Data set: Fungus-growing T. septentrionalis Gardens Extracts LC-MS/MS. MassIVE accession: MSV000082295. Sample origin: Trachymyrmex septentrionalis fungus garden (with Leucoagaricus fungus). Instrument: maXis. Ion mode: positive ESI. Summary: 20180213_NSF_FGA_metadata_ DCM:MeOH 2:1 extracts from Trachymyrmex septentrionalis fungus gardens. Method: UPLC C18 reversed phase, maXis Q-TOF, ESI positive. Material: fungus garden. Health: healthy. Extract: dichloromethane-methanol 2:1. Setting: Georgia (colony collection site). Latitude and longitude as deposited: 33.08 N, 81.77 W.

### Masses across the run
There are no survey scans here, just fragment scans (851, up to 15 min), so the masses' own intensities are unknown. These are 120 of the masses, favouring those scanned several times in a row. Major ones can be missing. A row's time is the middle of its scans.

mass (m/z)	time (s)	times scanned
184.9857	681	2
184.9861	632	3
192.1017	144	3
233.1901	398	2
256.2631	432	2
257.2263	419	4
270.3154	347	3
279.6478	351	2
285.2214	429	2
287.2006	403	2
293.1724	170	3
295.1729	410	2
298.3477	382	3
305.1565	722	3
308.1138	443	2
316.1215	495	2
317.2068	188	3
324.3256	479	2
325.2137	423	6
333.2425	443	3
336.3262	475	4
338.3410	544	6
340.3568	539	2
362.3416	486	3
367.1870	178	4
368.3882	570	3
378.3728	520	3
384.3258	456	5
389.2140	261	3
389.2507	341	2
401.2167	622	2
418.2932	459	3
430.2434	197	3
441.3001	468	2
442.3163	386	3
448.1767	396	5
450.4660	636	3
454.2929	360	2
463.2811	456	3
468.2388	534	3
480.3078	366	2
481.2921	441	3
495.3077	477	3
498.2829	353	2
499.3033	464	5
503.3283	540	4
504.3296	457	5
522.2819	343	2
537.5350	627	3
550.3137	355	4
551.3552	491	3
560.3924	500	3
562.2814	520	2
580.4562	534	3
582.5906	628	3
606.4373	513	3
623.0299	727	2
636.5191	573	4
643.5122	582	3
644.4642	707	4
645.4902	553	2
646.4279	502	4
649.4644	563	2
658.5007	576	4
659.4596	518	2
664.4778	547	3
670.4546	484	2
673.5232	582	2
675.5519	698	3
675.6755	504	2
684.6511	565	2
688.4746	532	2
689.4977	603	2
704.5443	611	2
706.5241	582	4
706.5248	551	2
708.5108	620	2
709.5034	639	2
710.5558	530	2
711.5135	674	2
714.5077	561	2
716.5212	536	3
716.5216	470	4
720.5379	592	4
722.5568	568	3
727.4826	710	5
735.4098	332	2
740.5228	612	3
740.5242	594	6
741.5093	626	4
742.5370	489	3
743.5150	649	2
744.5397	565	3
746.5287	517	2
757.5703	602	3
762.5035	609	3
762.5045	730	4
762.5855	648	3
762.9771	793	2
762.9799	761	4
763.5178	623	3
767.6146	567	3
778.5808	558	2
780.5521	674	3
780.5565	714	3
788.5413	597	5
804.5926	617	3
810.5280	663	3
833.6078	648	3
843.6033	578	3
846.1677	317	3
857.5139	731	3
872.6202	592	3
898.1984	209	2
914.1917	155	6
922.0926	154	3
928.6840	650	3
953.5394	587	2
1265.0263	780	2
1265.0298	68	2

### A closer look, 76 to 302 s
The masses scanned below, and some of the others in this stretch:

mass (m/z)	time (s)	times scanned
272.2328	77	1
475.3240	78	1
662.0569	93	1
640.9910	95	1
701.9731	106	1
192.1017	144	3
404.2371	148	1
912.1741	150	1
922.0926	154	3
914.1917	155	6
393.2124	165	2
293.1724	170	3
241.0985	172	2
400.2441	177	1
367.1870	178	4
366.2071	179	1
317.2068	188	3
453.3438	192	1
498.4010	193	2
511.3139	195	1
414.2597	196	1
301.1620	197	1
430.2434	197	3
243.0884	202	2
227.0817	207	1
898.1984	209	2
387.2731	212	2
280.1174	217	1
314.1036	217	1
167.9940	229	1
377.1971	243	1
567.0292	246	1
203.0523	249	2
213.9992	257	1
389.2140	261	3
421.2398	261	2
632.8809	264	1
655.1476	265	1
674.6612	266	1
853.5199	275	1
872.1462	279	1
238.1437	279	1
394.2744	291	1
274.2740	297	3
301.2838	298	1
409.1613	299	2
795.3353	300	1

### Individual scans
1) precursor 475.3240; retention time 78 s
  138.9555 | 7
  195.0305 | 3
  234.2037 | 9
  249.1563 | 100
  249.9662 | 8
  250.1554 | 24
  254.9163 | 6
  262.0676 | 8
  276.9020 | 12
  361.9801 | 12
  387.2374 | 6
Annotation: Tentative composition C24H44N4NaO4+. This ion alone may not settle the call.
Peak assignments: 387.2374 = C19H32N4NaO3+

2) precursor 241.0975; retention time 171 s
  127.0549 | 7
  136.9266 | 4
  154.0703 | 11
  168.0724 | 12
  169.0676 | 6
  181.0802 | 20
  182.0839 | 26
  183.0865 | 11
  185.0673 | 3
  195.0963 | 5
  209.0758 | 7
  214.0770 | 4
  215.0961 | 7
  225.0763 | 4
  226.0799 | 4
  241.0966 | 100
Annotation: C14H13N2O2+; most likely C14H12N2O2 as [M+H]+. No structure assigned.

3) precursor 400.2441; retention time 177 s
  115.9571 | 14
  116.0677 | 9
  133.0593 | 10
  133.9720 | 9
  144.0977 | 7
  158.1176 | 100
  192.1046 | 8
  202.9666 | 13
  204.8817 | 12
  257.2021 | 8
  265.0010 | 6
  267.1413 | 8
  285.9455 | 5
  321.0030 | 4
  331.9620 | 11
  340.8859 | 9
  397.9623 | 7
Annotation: C19H34N3O6+; most likely C19H33N3O6 as [M+H]+. No structure assigned.
Peak assignments: 133.9720 = C2NO6+; 158.1176 = C8H16NO2+; 257.2021 = C17H25N2+

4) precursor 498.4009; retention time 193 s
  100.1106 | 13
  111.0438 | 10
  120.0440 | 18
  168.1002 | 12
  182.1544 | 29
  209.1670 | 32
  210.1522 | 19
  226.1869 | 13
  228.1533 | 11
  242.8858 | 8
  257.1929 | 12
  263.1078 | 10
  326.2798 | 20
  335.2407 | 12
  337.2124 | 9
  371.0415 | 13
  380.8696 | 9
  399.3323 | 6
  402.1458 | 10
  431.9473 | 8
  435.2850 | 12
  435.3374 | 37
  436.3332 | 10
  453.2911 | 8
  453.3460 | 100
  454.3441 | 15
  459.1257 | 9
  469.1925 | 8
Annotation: Tentative composition C25H56NO8+. This spectrum alone may not be enough to confirm it. Much of the strong signal is not assigned to this ion.

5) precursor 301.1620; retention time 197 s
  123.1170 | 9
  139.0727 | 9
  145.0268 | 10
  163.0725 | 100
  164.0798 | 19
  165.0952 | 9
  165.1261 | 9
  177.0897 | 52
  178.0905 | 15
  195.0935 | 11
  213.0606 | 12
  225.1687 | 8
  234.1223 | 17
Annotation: Fragments with one fitting formula: 123.1170 C9H15+.

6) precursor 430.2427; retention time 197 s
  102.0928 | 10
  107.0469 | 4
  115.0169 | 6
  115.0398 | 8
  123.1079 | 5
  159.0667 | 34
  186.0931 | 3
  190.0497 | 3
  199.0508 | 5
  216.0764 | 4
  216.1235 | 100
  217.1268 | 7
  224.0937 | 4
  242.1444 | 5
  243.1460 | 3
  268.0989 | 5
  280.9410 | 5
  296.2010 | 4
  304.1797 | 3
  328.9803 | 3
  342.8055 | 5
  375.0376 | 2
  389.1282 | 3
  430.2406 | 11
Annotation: Tentative composition C21H36NO8+. This scan alone may not settle the call.
Peak assignments: 115.0398 = C5H7O3+; 159.0667 = C10H9NO+•; 216.1235 = C10H18NO4+; 430.2406 = C21H36NO8+ precursor

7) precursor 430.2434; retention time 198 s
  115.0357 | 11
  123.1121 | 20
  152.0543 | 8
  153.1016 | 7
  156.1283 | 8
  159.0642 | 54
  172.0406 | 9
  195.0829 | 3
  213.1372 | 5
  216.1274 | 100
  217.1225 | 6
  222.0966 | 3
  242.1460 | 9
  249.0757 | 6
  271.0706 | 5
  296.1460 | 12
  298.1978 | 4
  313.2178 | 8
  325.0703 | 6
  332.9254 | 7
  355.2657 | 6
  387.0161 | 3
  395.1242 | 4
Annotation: Tentative composition C21H36NO8+. This scan alone may not settle the call. Much of the strong signal is not assigned to this ion.

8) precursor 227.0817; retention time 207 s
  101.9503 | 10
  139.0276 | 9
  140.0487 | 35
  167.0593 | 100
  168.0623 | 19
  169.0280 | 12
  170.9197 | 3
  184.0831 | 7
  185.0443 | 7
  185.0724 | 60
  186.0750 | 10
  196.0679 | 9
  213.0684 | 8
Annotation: [M+H]+ of C13H10N2O2, probably methyl 9H-pyrido[3,4-b]indole-3-carboxylate, COC(=O)c1cc2c(cn1)[nH]c1ccccc12.
Peak assignments: 140.0487 = C10H6N+; 167.0593 = C11H7N2+ (*c1cc2c(cn1)[nH]c1ccccc12); 185.0724 = C11H9N2O+
Ranked candidates for C13H10N2O2 [M+H]+: methyl 9H-pyrido[3,4-b]indole-3-carboxylate, COC(=O)c1cc2c(cn1)[nH]c1ccccc12 (0.72); COC(=O)c1nccc2c1[nH]c1ccccc12 (0.08); something else (0.20)

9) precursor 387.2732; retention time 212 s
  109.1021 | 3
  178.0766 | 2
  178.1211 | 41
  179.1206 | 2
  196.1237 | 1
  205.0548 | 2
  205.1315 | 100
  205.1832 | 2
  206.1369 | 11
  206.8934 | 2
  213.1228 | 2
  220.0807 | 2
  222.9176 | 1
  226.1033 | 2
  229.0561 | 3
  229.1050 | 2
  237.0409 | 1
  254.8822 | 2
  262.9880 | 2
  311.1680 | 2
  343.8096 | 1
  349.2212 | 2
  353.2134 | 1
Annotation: Ion formula C20H36N4NaO2+; adduct and structure open.
Peak assignments: 178.1211 = C9H17NNaO+; 205.1315 = C10H18N2NaO+

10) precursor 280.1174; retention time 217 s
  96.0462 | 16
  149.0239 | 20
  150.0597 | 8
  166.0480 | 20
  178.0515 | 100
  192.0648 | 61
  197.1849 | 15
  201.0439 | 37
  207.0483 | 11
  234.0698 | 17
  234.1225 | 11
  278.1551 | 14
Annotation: Ion formula C14H18NO5+; adduct and structure open. This scan alone may not settle the call.

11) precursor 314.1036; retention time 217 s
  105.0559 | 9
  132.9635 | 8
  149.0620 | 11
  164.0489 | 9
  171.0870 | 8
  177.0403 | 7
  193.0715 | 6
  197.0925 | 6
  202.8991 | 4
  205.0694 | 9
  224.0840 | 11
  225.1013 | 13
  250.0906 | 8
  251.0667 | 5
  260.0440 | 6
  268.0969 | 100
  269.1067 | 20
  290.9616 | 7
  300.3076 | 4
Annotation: C17H16NO5+; most likely C17H15NO5 as [M+H]+. No structure assigned. This scan alone may not settle the call.
Peak assignments: 105.0559 = C4H9O3+; 224.0840 = C15H12O2+•; 268.0969 = C16H14NO3+; 269.1067 = C16H15NO3+•
Ranked candidates for C17H15NO5 [M+H]+: O=C(O)C(Cc1ccccc1)N1Cc2c(O)cc(O)cc2C1=O (in silico) (0.17); something else (0.83)

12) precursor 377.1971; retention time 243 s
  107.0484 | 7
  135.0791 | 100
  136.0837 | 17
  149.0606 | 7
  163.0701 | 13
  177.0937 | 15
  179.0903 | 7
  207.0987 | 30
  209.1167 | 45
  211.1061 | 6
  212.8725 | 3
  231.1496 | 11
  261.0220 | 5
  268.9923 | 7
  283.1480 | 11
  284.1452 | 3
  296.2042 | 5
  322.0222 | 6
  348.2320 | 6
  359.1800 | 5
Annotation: Ion formula C21H29O6+; adduct and structure open. This scan alone may not settle the call.

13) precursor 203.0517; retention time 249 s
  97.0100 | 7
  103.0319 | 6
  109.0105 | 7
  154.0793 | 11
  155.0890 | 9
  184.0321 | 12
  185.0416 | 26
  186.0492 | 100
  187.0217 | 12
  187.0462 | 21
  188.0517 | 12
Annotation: [M+H]+ of C12H10OS, probably Diphenylsulfoxide, [O-][S+](c1ccccc1)c1ccccc1. This scan alone may not settle the call.
Peak assignments: 97.0100 = C5H5S+; 109.0105 = C6H5S+; 185.0416 = C12H9S+; 186.0492 = C12H10S+•; 187.0217 = C11H7OS+
Ranked candidates for C12H10OS [M+H]+: Diphenylsulfoxide, [O-][S+](c1ccccc1)c1ccccc1 (0.77); something else (0.23)

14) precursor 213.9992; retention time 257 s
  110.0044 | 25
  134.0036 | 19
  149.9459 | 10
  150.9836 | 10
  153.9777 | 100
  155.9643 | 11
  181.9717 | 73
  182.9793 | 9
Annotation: Tentatively methyl 1,3-benzothiazole-2-sulfinate, COS(=O)c1nc2ccccc2s1 (C8H7NO2S2, [M+H]+).
Peak assignments: 153.9777 = C6H4NS2+; 181.9717 = C7H4NOS2+
Ranked candidates for C8H7NO2S2 [M+H]+: methyl 1,3-benzothiazole-2-sulfinate, COS(=O)c1nc2ccccc2s1 (0.60); COC(=O)c1ccsc1N=CC=S (0.04); something else (0.36)

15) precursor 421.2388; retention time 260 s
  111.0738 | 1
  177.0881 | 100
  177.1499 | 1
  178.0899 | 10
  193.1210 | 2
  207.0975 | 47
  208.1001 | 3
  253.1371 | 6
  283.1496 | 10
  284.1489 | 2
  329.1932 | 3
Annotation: [M+H]+ of C16H32N6O7, probably COCOCN(COC)c1nc(N(COC)COC)nc(N(COC)COC)n1.
Peak assignments: 283.1496 = C10H23N2O7+
Ranked candidates for C16H32N6O7 [M+H]+: COCOCN(COC)c1nc(N(COC)COC)nc(N(COC)COC)n1 (0.76); something else (0.24)

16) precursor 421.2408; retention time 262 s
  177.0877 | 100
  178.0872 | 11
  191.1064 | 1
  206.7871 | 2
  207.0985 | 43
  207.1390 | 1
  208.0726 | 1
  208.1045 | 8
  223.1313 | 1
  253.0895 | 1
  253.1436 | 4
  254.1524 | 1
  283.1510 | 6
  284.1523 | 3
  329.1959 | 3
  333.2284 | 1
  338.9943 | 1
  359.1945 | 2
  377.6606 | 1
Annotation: [M+H]+ of C16H32N6O7, probably COCOCN(COC)c1nc(N(COC)COC)nc(N(COC)COC)n1.
Peak assignments: 178.0872 = C10H12NO2+; 283.1510 = C10H23N2O7+
Ranked candidates for C16H32N6O7 [M+H]+: COCOCN(COC)c1nc(N(COC)COC)nc(N(COC)COC)n1 (0.75); something else (0.25)

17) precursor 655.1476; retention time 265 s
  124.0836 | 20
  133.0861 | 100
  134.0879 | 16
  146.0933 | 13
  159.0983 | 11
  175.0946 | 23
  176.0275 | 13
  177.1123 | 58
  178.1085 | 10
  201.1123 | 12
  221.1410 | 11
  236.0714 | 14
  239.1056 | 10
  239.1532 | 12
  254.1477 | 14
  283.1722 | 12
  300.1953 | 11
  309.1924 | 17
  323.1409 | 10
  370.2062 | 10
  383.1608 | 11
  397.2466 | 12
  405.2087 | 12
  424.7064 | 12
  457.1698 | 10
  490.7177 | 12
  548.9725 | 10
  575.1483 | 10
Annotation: No confident match or formula.

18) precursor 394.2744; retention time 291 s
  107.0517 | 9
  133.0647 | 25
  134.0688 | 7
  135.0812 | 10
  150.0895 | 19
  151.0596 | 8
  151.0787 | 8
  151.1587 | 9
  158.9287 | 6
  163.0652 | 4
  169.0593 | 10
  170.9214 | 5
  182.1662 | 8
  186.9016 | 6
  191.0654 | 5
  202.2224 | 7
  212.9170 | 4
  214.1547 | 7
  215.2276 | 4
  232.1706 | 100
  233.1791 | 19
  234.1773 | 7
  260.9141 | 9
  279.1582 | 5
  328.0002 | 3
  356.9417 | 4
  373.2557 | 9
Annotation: Tentative composition C26H36NO2+.
Peak assignments: 133.0647 = C9H9O+; 135.0812 = C9H11O+; 232.1706 = C15H22NO+; 233.1791 = C15H23NO+•

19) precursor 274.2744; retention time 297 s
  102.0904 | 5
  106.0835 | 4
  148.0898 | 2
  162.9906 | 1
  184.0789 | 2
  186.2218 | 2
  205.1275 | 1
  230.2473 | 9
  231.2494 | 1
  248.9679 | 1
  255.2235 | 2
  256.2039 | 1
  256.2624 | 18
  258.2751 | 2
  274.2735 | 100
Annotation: Ion formula C16H36NO2+; adduct and structure open. Class: Fatty Acyls.
Peak assignments: 186.2218 = C12H28N+; 230.2473 = C14H32NO+; 256.2624 = C16H34NO+; 274.2735 = C16H36NO2+ precursor

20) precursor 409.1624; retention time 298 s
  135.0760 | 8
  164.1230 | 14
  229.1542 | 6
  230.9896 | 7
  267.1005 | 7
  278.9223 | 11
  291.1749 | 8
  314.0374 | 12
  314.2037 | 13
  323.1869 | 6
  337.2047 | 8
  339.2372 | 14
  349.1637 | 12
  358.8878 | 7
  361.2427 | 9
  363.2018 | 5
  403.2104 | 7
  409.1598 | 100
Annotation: Tentative composition C22H26NaO6+. This ion alone may not settle the call.

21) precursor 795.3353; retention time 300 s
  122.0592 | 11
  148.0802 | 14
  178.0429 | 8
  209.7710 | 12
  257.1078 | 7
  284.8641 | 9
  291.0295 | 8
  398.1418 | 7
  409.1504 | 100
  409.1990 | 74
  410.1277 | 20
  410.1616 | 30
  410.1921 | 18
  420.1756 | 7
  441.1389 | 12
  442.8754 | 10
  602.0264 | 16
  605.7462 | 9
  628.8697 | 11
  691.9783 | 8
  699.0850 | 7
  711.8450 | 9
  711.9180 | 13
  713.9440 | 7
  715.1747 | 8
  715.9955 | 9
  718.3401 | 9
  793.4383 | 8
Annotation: Tentatively Cc1ccc(C2OC3COC(c4ccc(C)cc4)OC3C(C(O)CO)O2)cc1 (C22H26O6, [2M+Na]+). This ion alone may not settle the call.
Peak assignments: 410.1616 = C29H23NaO+•

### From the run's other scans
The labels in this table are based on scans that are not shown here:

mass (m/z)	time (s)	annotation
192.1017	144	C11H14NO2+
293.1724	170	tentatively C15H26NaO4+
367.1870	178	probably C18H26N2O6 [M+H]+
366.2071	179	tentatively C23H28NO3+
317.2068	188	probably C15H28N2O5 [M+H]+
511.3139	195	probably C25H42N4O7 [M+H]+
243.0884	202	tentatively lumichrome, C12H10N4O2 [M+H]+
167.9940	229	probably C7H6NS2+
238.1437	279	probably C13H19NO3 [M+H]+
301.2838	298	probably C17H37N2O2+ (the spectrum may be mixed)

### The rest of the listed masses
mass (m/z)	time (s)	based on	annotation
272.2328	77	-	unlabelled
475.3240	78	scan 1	tentatively C24H44N4NaO4+
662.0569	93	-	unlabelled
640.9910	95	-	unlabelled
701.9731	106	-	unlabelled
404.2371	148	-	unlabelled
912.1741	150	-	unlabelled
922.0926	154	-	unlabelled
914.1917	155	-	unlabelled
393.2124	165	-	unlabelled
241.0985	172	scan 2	probably C14H12N2O2 [M+H]+
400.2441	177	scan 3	probably C19H33N3O6 [M+H]+
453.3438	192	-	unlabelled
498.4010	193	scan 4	tentatively C25H56NO8+ (the spectrum may be mixed)
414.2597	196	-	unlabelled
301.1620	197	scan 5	unlabelled
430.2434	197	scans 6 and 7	tentatively C21H36NO8+
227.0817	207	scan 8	likely methyl 9H-pyrido[3,4-b]indole-3-carboxylate, C13H10N2O2 [M+H]+
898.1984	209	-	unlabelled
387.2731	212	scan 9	C20H36N4NaO2+
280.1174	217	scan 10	probably C14H18NO5+
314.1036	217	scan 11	probably C17H15NO5 [M+H]+
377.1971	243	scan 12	probably C21H29O6+
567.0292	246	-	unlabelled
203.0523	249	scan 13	likely Diphenylsulfoxide, C12H10OS [M+H]+, usually a lab contaminant
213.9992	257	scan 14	tentatively methyl 1,3-benzothiazole-2-sulfinate, C8H7NO2S2 [M+H]+, usually a lab contaminant
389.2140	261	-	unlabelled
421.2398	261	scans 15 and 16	likely COCOCN(COC)c1nc(N(COC)COC)nc(N(COC)COC)n1, C16H32N6O7 [M+H]+, usually a lab contaminant
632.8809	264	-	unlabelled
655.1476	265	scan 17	unlabelled
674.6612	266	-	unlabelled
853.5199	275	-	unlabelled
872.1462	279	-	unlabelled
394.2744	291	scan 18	tentatively C26H36NO2+
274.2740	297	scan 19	C16H36NO2+
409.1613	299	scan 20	tentatively C22H26NaO6+
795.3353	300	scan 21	tentatively Cc1ccc(C2OC3COC(c4ccc(C)cc4)OC3C(C(O)CO)O2)cc1, C22H26O6 [2M+Na]+